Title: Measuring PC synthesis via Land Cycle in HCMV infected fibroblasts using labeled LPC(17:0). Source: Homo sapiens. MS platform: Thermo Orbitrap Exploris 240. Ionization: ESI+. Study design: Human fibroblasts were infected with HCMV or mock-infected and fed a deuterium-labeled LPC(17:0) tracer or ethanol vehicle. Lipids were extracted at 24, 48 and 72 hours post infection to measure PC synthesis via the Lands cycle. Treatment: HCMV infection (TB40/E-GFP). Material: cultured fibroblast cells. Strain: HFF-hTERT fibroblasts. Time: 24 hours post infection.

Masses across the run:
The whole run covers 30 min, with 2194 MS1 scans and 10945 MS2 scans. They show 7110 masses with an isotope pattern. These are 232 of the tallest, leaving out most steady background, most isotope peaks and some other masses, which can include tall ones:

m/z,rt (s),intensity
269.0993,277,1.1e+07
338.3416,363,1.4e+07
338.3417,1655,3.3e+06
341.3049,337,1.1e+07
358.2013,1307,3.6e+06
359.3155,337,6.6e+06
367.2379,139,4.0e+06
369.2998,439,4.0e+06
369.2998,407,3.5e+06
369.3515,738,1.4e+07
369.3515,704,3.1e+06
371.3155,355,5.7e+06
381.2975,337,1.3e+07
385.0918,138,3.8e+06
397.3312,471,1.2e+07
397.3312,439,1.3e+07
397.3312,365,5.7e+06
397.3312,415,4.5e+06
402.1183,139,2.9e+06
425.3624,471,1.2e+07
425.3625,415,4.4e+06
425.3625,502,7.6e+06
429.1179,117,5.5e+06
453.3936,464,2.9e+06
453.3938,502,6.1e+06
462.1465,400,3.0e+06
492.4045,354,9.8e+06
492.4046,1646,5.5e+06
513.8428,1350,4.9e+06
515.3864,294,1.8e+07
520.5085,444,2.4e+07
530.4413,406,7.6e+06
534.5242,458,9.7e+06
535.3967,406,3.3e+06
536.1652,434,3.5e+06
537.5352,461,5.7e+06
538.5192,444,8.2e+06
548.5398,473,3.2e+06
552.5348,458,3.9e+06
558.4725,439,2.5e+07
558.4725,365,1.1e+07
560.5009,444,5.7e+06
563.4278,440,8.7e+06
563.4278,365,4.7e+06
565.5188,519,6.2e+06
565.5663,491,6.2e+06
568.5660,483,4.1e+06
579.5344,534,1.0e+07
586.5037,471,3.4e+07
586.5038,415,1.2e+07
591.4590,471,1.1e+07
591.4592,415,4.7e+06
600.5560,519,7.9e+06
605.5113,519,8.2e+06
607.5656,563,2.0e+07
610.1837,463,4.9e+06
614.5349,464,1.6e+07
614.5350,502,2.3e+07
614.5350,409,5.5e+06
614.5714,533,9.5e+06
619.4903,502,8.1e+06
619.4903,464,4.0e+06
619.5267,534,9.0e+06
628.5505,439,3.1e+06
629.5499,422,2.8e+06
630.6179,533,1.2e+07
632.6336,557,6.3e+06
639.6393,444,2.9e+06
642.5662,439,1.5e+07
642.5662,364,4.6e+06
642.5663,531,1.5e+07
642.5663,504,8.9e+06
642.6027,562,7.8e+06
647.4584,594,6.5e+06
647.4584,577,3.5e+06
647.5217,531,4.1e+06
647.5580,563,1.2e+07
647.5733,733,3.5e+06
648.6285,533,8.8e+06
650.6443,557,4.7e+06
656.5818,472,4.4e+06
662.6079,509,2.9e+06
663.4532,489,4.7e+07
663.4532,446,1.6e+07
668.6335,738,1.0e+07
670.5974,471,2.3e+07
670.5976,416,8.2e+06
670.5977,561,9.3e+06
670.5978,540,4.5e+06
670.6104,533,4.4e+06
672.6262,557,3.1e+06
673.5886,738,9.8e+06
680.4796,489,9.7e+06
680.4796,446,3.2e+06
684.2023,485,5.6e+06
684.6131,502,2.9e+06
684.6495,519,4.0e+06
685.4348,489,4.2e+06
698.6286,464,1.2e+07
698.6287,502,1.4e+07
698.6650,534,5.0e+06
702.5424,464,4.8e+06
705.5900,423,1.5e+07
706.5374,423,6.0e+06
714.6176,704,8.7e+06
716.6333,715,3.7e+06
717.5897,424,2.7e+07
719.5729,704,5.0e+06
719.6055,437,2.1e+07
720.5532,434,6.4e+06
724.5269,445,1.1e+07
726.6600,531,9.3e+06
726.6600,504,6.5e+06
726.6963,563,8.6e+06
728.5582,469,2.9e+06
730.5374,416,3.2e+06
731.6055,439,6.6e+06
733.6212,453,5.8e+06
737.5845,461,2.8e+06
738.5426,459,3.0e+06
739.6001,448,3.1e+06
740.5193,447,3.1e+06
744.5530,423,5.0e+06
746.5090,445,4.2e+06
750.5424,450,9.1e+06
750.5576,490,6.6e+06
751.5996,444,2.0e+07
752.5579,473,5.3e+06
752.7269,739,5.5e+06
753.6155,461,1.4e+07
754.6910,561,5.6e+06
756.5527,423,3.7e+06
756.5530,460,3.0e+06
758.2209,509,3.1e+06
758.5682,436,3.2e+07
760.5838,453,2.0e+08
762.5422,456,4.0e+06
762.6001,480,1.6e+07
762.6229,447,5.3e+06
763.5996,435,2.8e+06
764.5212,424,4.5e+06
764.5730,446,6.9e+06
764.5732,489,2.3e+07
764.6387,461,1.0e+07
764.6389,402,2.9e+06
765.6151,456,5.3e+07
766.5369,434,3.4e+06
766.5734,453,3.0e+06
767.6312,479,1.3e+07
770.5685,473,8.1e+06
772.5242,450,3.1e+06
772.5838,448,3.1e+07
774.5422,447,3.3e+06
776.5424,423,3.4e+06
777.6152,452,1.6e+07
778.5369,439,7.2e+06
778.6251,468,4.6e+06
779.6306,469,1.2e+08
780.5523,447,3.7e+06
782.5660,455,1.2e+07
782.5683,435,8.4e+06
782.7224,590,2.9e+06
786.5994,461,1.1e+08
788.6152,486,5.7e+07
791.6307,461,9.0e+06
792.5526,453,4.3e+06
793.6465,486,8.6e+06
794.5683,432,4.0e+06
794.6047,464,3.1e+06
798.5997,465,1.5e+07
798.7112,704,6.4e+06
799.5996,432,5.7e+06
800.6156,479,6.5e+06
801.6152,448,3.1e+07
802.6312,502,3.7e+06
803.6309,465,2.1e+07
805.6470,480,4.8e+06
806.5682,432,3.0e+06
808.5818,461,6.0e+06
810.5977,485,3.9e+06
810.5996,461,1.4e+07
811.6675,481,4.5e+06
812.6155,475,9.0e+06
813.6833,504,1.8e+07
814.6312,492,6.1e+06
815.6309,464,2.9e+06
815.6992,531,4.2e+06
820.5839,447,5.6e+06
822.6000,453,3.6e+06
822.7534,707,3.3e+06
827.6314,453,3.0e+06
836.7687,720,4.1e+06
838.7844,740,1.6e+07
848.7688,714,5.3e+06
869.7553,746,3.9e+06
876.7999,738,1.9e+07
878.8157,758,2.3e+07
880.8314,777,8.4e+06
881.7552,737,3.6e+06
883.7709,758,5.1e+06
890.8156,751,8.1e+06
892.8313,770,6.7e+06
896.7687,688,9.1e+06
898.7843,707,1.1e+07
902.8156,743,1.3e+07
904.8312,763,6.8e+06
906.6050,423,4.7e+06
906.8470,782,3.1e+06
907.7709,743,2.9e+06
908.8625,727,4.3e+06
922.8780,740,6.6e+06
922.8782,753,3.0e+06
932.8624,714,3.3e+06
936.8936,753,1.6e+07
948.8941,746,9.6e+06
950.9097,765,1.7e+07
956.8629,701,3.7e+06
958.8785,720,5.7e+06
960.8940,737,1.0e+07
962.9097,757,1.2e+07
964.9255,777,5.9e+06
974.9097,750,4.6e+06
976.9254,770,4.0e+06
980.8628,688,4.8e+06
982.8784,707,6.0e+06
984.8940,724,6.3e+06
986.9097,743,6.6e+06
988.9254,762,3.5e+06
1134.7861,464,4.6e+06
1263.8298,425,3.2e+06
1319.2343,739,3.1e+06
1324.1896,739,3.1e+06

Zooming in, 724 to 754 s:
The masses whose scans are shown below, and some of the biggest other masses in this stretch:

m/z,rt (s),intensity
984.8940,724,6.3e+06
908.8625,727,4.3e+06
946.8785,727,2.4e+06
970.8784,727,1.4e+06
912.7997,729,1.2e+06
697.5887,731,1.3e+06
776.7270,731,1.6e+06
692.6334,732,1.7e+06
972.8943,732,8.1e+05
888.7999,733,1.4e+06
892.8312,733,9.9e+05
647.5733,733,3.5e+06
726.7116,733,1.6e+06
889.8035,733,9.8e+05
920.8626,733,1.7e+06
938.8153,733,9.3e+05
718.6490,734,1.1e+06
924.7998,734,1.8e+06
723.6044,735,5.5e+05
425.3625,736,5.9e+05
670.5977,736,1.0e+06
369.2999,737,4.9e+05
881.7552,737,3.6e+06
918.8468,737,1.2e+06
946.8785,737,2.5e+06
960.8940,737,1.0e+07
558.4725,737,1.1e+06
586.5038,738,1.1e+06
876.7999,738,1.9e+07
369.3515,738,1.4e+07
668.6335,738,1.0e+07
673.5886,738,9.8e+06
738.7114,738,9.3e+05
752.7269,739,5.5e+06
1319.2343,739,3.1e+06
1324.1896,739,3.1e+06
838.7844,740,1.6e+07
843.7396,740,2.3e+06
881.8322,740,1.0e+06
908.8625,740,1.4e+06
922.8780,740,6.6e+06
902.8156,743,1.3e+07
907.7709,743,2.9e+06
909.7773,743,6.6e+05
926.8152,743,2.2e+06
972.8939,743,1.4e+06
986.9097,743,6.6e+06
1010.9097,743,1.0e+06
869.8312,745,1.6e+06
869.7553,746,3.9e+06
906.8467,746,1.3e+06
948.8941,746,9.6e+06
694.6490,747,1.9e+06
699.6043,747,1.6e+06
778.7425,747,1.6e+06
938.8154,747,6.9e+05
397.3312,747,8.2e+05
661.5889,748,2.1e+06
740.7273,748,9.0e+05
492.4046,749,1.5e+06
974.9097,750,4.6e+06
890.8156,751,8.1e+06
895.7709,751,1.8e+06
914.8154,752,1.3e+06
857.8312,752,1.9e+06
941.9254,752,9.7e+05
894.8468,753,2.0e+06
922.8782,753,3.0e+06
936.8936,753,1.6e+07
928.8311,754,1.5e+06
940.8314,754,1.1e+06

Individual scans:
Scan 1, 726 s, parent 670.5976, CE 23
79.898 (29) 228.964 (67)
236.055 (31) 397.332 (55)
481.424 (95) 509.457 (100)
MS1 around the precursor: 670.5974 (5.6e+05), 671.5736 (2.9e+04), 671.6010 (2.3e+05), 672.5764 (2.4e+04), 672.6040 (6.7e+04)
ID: Best ion formula, uncertain: C40H80NO6+.
Annotated peaks:
509.457 C32H61O4+ (C8H19NO2 lost)
481.424 C30H57O4+ (C10H23NO2 lost)
397.332 C24H45O4+

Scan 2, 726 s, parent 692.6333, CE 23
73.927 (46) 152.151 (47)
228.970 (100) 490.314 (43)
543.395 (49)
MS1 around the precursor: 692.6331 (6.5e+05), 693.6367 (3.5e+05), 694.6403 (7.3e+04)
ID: Best ion formula, uncertain: C47H82NO2+. A better scan would help confirm this. Much of the strong signal is not assigned to this ion.

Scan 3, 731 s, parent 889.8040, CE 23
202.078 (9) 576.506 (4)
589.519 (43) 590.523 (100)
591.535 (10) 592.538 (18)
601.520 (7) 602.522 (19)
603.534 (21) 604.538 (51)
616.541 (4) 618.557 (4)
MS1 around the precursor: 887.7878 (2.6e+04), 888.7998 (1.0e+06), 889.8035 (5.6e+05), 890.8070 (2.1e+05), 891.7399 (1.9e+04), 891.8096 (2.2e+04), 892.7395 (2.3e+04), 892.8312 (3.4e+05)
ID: Composition C56H106NO6+; not identified further. What was isolated is the M+1 isotope of that ion.

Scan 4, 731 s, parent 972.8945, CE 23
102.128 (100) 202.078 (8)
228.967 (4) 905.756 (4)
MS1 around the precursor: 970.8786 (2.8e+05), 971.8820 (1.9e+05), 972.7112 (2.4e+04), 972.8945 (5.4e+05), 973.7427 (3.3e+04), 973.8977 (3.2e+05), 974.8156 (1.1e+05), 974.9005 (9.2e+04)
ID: Composition C62H118NO6+; not identified further. A better scan would help confirm this. Confidence 0.91.

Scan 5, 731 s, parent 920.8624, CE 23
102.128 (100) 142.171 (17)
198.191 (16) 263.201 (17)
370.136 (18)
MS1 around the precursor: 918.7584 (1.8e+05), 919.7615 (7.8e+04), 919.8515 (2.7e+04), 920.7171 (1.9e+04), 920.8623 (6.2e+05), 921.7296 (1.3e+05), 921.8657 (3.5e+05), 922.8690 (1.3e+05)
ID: Composition C58H114NO6+; not identified further. Confidence 0.96.
Annotated peaks:
263.201 C17H27O2+

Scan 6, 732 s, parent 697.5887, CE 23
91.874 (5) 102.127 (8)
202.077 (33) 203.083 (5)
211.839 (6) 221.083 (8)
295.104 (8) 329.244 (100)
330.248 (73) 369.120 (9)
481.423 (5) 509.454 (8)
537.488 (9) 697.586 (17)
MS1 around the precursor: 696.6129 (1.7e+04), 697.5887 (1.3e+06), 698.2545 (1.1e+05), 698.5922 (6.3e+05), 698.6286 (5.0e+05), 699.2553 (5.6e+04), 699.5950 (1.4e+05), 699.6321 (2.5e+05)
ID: Best ion formula, uncertain: C47H78NaO2+. This ion alone may not settle the call.

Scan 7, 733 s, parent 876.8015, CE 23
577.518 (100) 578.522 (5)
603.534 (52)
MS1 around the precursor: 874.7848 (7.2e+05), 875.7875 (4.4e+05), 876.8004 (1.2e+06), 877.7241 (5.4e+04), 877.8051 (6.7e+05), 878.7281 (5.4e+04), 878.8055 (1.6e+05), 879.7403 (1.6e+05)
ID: [M+NH4]+ of TG 52:2, C55H102O6 (rule-based lipid annotation). Sum composition; the individual chains are not resolved.
Annotated peaks:
603.534 C39H71O4+
577.518 C37H69O4+

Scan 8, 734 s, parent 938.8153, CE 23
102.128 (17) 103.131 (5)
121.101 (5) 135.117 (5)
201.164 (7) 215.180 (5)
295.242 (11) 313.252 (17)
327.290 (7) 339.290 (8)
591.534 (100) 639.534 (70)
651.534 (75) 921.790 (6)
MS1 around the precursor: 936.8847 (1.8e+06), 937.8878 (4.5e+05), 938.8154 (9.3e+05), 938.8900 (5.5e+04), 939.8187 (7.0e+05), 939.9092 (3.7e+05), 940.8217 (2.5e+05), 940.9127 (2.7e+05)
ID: Composition C60H108NO6+; not identified further. Confidence 0.99.
Annotated peaks:
921.790 C60H105O6+ (NH3 lost)
651.534 C43H71O4+
639.534 C42H71O4+
591.534 C38H71O4+
339.290 C21H39O3+
327.290 C20H39O3+
313.252 C22H33O+
295.242 C22H31+
215.180 C16H23+
201.164 C15H21+
135.117 C10H15+
121.101 C9H13+

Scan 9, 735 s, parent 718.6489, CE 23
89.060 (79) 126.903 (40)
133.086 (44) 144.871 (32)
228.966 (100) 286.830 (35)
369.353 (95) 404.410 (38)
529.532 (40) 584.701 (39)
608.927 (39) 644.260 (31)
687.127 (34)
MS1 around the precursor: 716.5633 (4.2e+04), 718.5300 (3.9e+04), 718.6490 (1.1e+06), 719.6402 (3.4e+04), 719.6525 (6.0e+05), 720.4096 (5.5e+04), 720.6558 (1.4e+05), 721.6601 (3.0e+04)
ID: cholesteryl ester; CE 22:4; C49H80O2; [M+NH4]+.

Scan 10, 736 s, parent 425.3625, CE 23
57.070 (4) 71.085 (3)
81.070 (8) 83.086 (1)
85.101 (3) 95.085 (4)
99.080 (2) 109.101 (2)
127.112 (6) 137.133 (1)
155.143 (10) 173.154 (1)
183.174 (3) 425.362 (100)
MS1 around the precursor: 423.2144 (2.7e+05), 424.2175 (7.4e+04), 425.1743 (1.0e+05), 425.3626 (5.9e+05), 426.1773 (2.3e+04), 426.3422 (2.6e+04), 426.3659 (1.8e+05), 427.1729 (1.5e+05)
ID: Composition C26H49O4+; not identified further. Possibly formed in the source. Confidence 1.00.
Annotated peaks:
425.362 precursor
183.174 C12H23O+
173.154 C10H21O2+
155.143 C10H19O+
137.133 C10H17+
127.112 C8H15O+
109.101 C8H13+
99.080 C6H11O+
95.085 C7H11+
85.101 C6H13+
83.086 C6H11+
81.070 C6H9+
71.085 C5H11+
57.070 C4H9+

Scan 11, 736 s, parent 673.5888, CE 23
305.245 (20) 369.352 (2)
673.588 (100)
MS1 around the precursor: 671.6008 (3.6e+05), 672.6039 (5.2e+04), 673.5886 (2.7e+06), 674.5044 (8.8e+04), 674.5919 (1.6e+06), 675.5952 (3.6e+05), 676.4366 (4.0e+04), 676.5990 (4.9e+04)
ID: C45H78NaO2+; most likely C45H78O2 as [M+Na]+. No structure assigned. Confidence 0.76. Likely class: Steroids and steroid derivatives. A better scan would help confirm this.
Annotated peaks:
673.588 precursor
369.352 C27H45+
305.245 C18H34NaO2+

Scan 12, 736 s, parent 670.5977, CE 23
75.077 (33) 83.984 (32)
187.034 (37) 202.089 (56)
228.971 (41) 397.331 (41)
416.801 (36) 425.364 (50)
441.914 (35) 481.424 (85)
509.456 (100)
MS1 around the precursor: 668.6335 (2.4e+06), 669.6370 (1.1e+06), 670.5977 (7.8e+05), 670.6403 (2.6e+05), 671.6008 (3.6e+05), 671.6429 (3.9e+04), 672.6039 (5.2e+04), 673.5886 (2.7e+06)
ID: C40H80NO6+; most likely C40H76O6 as [M+NH4]+. No structure assigned. Confidence 0.93.
Annotated peaks:
509.456 C32H61O4+ (C8H19NO2 lost)
481.424 C30H57O4+ (C10H23NO2 lost)
425.364 C26H49O4+
397.331 C24H45O4+
83.984 C3O3+•

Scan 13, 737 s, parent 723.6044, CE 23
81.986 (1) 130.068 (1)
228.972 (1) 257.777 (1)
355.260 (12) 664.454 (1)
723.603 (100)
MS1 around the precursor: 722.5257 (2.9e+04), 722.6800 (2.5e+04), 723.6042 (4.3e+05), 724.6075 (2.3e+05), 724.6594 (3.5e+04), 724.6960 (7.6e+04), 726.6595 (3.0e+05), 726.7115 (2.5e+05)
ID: Elutes with scan 9, and the two masses fit one molecule, C49H80O2, as [M+NH4]+ there and [M+Na]+ here. Likely the lipid CE 22:4 (C49H80O2, [M+Na]+). This ion alone may not settle the call. Confidence 0.75.
Annotated peaks:
723.603 precursor
355.260 C22H36NaO2+

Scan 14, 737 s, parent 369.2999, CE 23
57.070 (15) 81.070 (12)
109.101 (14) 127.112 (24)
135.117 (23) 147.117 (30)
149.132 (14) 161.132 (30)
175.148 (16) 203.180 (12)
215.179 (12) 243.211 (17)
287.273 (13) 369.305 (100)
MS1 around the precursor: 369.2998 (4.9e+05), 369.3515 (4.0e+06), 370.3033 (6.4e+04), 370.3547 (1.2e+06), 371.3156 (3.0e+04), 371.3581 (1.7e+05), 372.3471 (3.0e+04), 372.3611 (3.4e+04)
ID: Composition C22H41O4+; not identified further. Confidence 0.95.
Annotated peaks:
287.273 C21H35+
175.148 C13H19+
161.132 C12H17+
149.132 C11H17+
147.117 C11H15+
135.117 C10H15+
127.112 C8H15O+
109.101 C8H13+
81.070 C6H9+
57.070 C4H9+

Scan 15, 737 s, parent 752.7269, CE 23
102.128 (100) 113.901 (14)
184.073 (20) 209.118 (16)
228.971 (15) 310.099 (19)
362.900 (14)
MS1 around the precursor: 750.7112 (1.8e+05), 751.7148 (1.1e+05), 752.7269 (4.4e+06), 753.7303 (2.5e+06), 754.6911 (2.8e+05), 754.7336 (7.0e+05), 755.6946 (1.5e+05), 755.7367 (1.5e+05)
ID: Best ion formula, uncertain: C51H94NO2+. A better scan would help confirm this. Confidence 0.78.

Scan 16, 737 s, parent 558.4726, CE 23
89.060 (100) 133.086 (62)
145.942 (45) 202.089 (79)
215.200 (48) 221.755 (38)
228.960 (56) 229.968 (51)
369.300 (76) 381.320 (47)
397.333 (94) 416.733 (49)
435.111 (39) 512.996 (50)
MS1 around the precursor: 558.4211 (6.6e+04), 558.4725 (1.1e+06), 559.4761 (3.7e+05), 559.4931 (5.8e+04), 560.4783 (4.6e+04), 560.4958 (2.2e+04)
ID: Best ion formula, uncertain: C32H64NO6+.

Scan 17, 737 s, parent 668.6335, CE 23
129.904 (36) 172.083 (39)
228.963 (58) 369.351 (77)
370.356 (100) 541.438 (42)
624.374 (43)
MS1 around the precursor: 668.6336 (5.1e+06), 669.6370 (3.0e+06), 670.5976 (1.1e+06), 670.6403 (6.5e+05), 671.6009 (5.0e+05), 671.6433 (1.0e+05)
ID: Elutes with scan 11, and the two masses fit one molecule, C45H78O2, as [M+Na]+ there and [M+NH4]+ here. Fragments are those of a cholesteryl ester. Mass fits CE 18:1, C45H78O2, as [M+NH4]+.
Annotated peaks:
369.351 C27H45+

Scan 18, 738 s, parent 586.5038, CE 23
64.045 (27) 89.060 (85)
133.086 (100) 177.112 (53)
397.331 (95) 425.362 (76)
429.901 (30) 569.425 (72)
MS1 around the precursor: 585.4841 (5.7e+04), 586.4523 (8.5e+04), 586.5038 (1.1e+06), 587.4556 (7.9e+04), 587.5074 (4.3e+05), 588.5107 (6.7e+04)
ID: Best ion formula, uncertain: C34H68NO6+.
Annotated peaks:
425.362 C26H49O4+ (C8H19NO2 lost)
397.331 C24H45O4+ (C10H23NO2 lost)

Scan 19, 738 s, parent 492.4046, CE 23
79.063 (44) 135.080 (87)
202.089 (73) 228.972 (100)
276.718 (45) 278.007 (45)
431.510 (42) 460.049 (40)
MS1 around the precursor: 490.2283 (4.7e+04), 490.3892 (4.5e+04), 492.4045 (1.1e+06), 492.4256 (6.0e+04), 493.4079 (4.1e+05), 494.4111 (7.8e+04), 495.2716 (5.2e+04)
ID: Best ion formula, uncertain: C30H54NO4+. A better scan would help confirm this. Much of the strong signal is not assigned to this ion.

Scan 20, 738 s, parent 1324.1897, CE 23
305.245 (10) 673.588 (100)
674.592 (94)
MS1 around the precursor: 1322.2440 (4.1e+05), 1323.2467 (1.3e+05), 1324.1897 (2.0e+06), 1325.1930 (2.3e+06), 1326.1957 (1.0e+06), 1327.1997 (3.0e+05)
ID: Elutes with scan 17, and together they fit one molecule, C45H78O2, as [M+NH4]+ there and [2M+Na]+ here. The ion is then C90H156NaO4+.

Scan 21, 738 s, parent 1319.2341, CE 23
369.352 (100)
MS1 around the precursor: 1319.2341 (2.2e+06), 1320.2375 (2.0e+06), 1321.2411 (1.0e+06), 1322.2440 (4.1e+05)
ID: Elutes with scan 17, and together they fit one molecule, C45H78O2, as [M+NH4]+ there and [2M+NH4]+ here. Likely the lipid CE 18:1 (C45H78O2, [2M+NH4]+). This ion alone may not settle the call. Confidence 0.90.
Annotated peaks:
369.352 C27H45+

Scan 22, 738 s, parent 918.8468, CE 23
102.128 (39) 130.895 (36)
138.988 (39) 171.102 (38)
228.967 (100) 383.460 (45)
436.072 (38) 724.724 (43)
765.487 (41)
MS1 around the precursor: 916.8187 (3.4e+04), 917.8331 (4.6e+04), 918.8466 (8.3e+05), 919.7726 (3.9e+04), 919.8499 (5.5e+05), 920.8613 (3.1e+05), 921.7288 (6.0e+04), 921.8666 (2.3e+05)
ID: Best ion formula, uncertain: C58H112NO6+.

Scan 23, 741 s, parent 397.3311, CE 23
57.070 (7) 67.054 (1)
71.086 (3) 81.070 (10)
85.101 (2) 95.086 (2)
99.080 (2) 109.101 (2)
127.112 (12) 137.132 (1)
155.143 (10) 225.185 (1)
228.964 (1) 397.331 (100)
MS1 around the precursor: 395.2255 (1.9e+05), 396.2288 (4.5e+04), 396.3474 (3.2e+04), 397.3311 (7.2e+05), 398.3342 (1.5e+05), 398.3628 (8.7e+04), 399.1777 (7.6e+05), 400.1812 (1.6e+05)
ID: Composition C24H45O4+; not identified further. Confidence 0.99. Likely class: Fatty Acyls.
Annotated peaks:
397.331 precursor
225.185 C14H25O2+ (C10H20O2 lost)
155.143 C10H19O+
137.132 C10H17+
127.112 C8H15O+
109.101 C8H13+
99.080 C6H11O+
95.086 C7H11+
85.101 C6H13+
81.070 C6H9+
71.086 C5H11+
67.054 C5H7+
57.070 C4H9+

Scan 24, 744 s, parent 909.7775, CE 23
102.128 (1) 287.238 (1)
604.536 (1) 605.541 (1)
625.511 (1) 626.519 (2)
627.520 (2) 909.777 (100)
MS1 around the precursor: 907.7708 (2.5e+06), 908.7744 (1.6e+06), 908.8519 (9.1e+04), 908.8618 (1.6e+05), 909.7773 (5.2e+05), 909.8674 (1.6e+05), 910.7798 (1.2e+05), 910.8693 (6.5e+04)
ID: Best ion formula, uncertain: C57H104NaO6+. What was isolated is the M+2 isotope of that ion.

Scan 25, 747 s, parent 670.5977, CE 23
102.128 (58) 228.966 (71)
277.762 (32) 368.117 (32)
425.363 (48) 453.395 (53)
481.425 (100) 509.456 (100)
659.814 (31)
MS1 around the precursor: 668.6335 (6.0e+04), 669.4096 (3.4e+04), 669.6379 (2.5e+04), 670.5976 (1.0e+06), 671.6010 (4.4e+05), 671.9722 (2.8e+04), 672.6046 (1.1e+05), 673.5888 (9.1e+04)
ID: Composition C40H80NO6+; not identified further. Confidence 0.99. Likely class: Glycerolipids.
Annotated peaks:
509.456 C32H61O4+ (C8H19NO2 lost)
481.425 C30H57O4+ (C10H23NO2 lost)
425.363 C26H49O4+

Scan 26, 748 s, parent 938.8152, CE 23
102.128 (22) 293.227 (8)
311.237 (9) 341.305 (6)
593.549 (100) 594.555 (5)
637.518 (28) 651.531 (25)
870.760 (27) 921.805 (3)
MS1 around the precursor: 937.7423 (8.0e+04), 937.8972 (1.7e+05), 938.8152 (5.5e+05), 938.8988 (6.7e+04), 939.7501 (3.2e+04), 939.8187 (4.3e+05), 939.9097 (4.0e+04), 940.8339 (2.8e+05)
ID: Composition C60H108NO6+; not identified further. Confidence 0.98.
Annotated peaks:
637.518 C42H69O4+
593.549 C38H73O4+
341.305 C21H41O3+
311.237 C22H31O+
293.227 C22H29+

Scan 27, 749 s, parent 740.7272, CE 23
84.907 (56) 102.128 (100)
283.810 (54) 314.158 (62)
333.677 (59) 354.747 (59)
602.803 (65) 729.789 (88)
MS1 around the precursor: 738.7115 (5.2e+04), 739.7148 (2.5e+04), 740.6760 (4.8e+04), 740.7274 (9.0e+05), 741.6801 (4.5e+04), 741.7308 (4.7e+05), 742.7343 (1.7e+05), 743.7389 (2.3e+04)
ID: Best ion formula, uncertain: C50H94NO2+. Much of the strong signal is not assigned to this ion.

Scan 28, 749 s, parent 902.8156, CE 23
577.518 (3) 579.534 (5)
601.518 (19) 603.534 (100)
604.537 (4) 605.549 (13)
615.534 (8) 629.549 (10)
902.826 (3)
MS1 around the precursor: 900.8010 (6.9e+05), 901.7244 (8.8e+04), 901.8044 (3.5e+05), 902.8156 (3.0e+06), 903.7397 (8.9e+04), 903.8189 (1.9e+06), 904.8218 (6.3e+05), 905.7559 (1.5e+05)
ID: [M+NH4]+ of TG 54:3, C57H104O6 (rule-based lipid annotation).
Annotated peaks:
902.826 precursor
629.549 C41H73O4+
615.534 C40H71O4+
605.549 C39H73O4+
603.534 C39H71O4+
601.518 C39H69O4+
579.534 C37H71O4+

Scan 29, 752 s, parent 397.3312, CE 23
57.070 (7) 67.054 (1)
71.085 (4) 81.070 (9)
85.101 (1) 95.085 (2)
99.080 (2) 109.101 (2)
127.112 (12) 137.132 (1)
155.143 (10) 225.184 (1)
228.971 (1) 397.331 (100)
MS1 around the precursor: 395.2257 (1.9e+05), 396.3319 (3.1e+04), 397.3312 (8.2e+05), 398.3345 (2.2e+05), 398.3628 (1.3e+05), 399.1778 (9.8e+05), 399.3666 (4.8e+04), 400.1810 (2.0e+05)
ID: Composition C24H45O4+; not identified further. Confidence 0.99.
Annotated peaks:
397.331 precursor
225.184 C14H25O2+ (C10H20O2 lost)
155.143 C10H19O+
137.132 C10H17+
127.112 C8H15O+
109.101 C8H13+
99.080 C6H11O+
95.085 C7H11+
85.101 C6H13+
81.070 C6H9+
71.085 C5H11+
67.054 C5H7+
57.070 C4H9+

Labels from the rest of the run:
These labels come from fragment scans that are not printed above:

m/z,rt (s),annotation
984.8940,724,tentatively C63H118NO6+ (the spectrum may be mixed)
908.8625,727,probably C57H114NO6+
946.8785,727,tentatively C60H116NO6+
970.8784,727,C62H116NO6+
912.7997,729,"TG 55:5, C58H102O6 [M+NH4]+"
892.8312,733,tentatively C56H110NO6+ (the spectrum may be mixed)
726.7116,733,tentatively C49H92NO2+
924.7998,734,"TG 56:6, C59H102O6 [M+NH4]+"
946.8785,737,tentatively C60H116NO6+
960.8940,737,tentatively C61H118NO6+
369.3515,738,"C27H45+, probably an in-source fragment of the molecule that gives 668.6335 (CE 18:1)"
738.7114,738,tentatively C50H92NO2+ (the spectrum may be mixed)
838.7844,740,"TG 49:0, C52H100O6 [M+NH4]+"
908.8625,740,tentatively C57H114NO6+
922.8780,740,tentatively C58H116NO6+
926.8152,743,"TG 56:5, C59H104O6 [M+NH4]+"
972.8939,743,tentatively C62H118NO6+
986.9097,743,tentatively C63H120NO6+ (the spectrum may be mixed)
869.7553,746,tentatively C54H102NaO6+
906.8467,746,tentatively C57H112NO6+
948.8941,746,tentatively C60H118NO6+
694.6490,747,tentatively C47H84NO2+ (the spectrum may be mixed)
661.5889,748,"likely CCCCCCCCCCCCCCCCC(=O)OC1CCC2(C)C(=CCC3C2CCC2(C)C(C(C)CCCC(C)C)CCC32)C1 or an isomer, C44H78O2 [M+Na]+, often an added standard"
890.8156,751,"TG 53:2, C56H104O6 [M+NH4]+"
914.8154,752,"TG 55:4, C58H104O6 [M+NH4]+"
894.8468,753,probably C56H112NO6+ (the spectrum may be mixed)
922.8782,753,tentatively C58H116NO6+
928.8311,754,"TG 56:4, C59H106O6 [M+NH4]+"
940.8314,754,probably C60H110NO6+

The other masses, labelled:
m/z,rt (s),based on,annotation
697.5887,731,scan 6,tentatively C47H78NaO2+
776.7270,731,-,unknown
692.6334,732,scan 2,tentatively C47H82NO2+ (the spectrum may be mixed)
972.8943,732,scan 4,probably C62H118NO6+
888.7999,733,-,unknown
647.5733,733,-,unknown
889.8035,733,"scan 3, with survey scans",probably an isotope peak of 888.7999
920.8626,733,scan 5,C58H114NO6+
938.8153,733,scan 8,C60H108NO6+
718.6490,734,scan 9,"CE 22:4, C49H80O2 [M+NH4]+"
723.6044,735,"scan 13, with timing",probably [M+Na]+ of the molecule that gives 718.6490 (CE 22:4)
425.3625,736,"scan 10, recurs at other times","C26H49O4+ (perhaps background, or a peak's tail)"
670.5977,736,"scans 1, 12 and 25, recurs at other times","probably C40H76O6 [M+NH4]+ (perhaps background, or a peak's tail)"
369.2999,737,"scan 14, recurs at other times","C22H41O4+ (perhaps background, or a peak's tail)"
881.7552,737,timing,probably [M+Na]+ of the molecule that gives 876.7999 (TG 52:2)
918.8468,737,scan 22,tentatively C58H112NO6+
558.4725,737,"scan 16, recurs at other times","tentatively C32H64NO6+ (perhaps background, or a peak's tail)"
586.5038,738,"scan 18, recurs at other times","tentatively C34H68NO6+ (perhaps background, or a peak's tail)"
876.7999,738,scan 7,"TG 52:2, C55H102O6 [M+NH4]+"
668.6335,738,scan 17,"CE 18:1, C45H78O2 [M+NH4]+"
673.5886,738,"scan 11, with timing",probably [M+Na]+ of the molecule that gives 668.6335 (CE 18:1)
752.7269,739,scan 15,tentatively C51H94NO2+
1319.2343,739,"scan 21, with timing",probably [2M+NH4]+ of the molecule that gives 668.6335 (CE 18:1)
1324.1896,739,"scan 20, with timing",probably [2M+Na]+ of the molecule that gives 668.6335 (CE 18:1)
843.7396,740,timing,probably [M+Na]+ of the molecule that gives 838.7844 (TG 49:0)
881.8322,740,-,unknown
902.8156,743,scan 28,"TG 54:3, C57H104O6 [M+NH4]+"
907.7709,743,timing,probably [M+Na]+ of the molecule that gives 902.8156 (TG 54:3)
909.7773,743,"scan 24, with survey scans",probably an isotope peak of 907.7709
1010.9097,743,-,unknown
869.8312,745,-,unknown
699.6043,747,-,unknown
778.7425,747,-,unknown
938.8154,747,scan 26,C60H108NO6+
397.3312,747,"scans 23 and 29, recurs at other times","C24H45O4+ (perhaps background, or a peak's tail)"
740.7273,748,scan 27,tentatively C50H94NO2+ (the spectrum may be mixed)
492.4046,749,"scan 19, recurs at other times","tentatively C30H54NO4+ (the spectrum may be mixed) (perhaps background, or a peak's tail)"
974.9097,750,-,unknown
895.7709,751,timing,probably [M+Na]+ of the molecule that gives 890.8156 (TG 53:2)
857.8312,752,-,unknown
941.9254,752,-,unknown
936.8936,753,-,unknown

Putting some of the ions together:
- At 734 s, 2 masses probably come from one molecule, CE 22:4 (C49H80O2): 718.6490 [M+NH4]+ and 723.6044 [M+Na]+.
- At 738 s, 2 masses probably come from one molecule, TG 52:2 (C55H102O6): 876.7999 [M+NH4]+ and 881.7552 [M+Na]+.
- At 738 s, 5 masses probably come from one molecule, CE 18:1 (C45H78O2): 668.6335 [M+NH4]+, 673.5886 [M+Na]+, 1324.1896 [2M+Na]+, 1319.2343 [2M+NH4]+ and 369.3515 fragment.
- At 740 s, 2 masses probably come from one molecule, TG 49:0 (C52H100O6): 838.7844 [M+NH4]+ and 843.7396 [M+Na]+.
- At 743 s, 2 masses probably come from one molecule, TG 54:3 (C57H104O6): 902.8156 [M+NH4]+ and 907.7709 [M+Na]+.
- At 751 s, 2 masses probably come from one molecule, TG 53:2 (C56H104O6): 890.8156 [M+NH4]+ and 895.7709 [M+Na]+.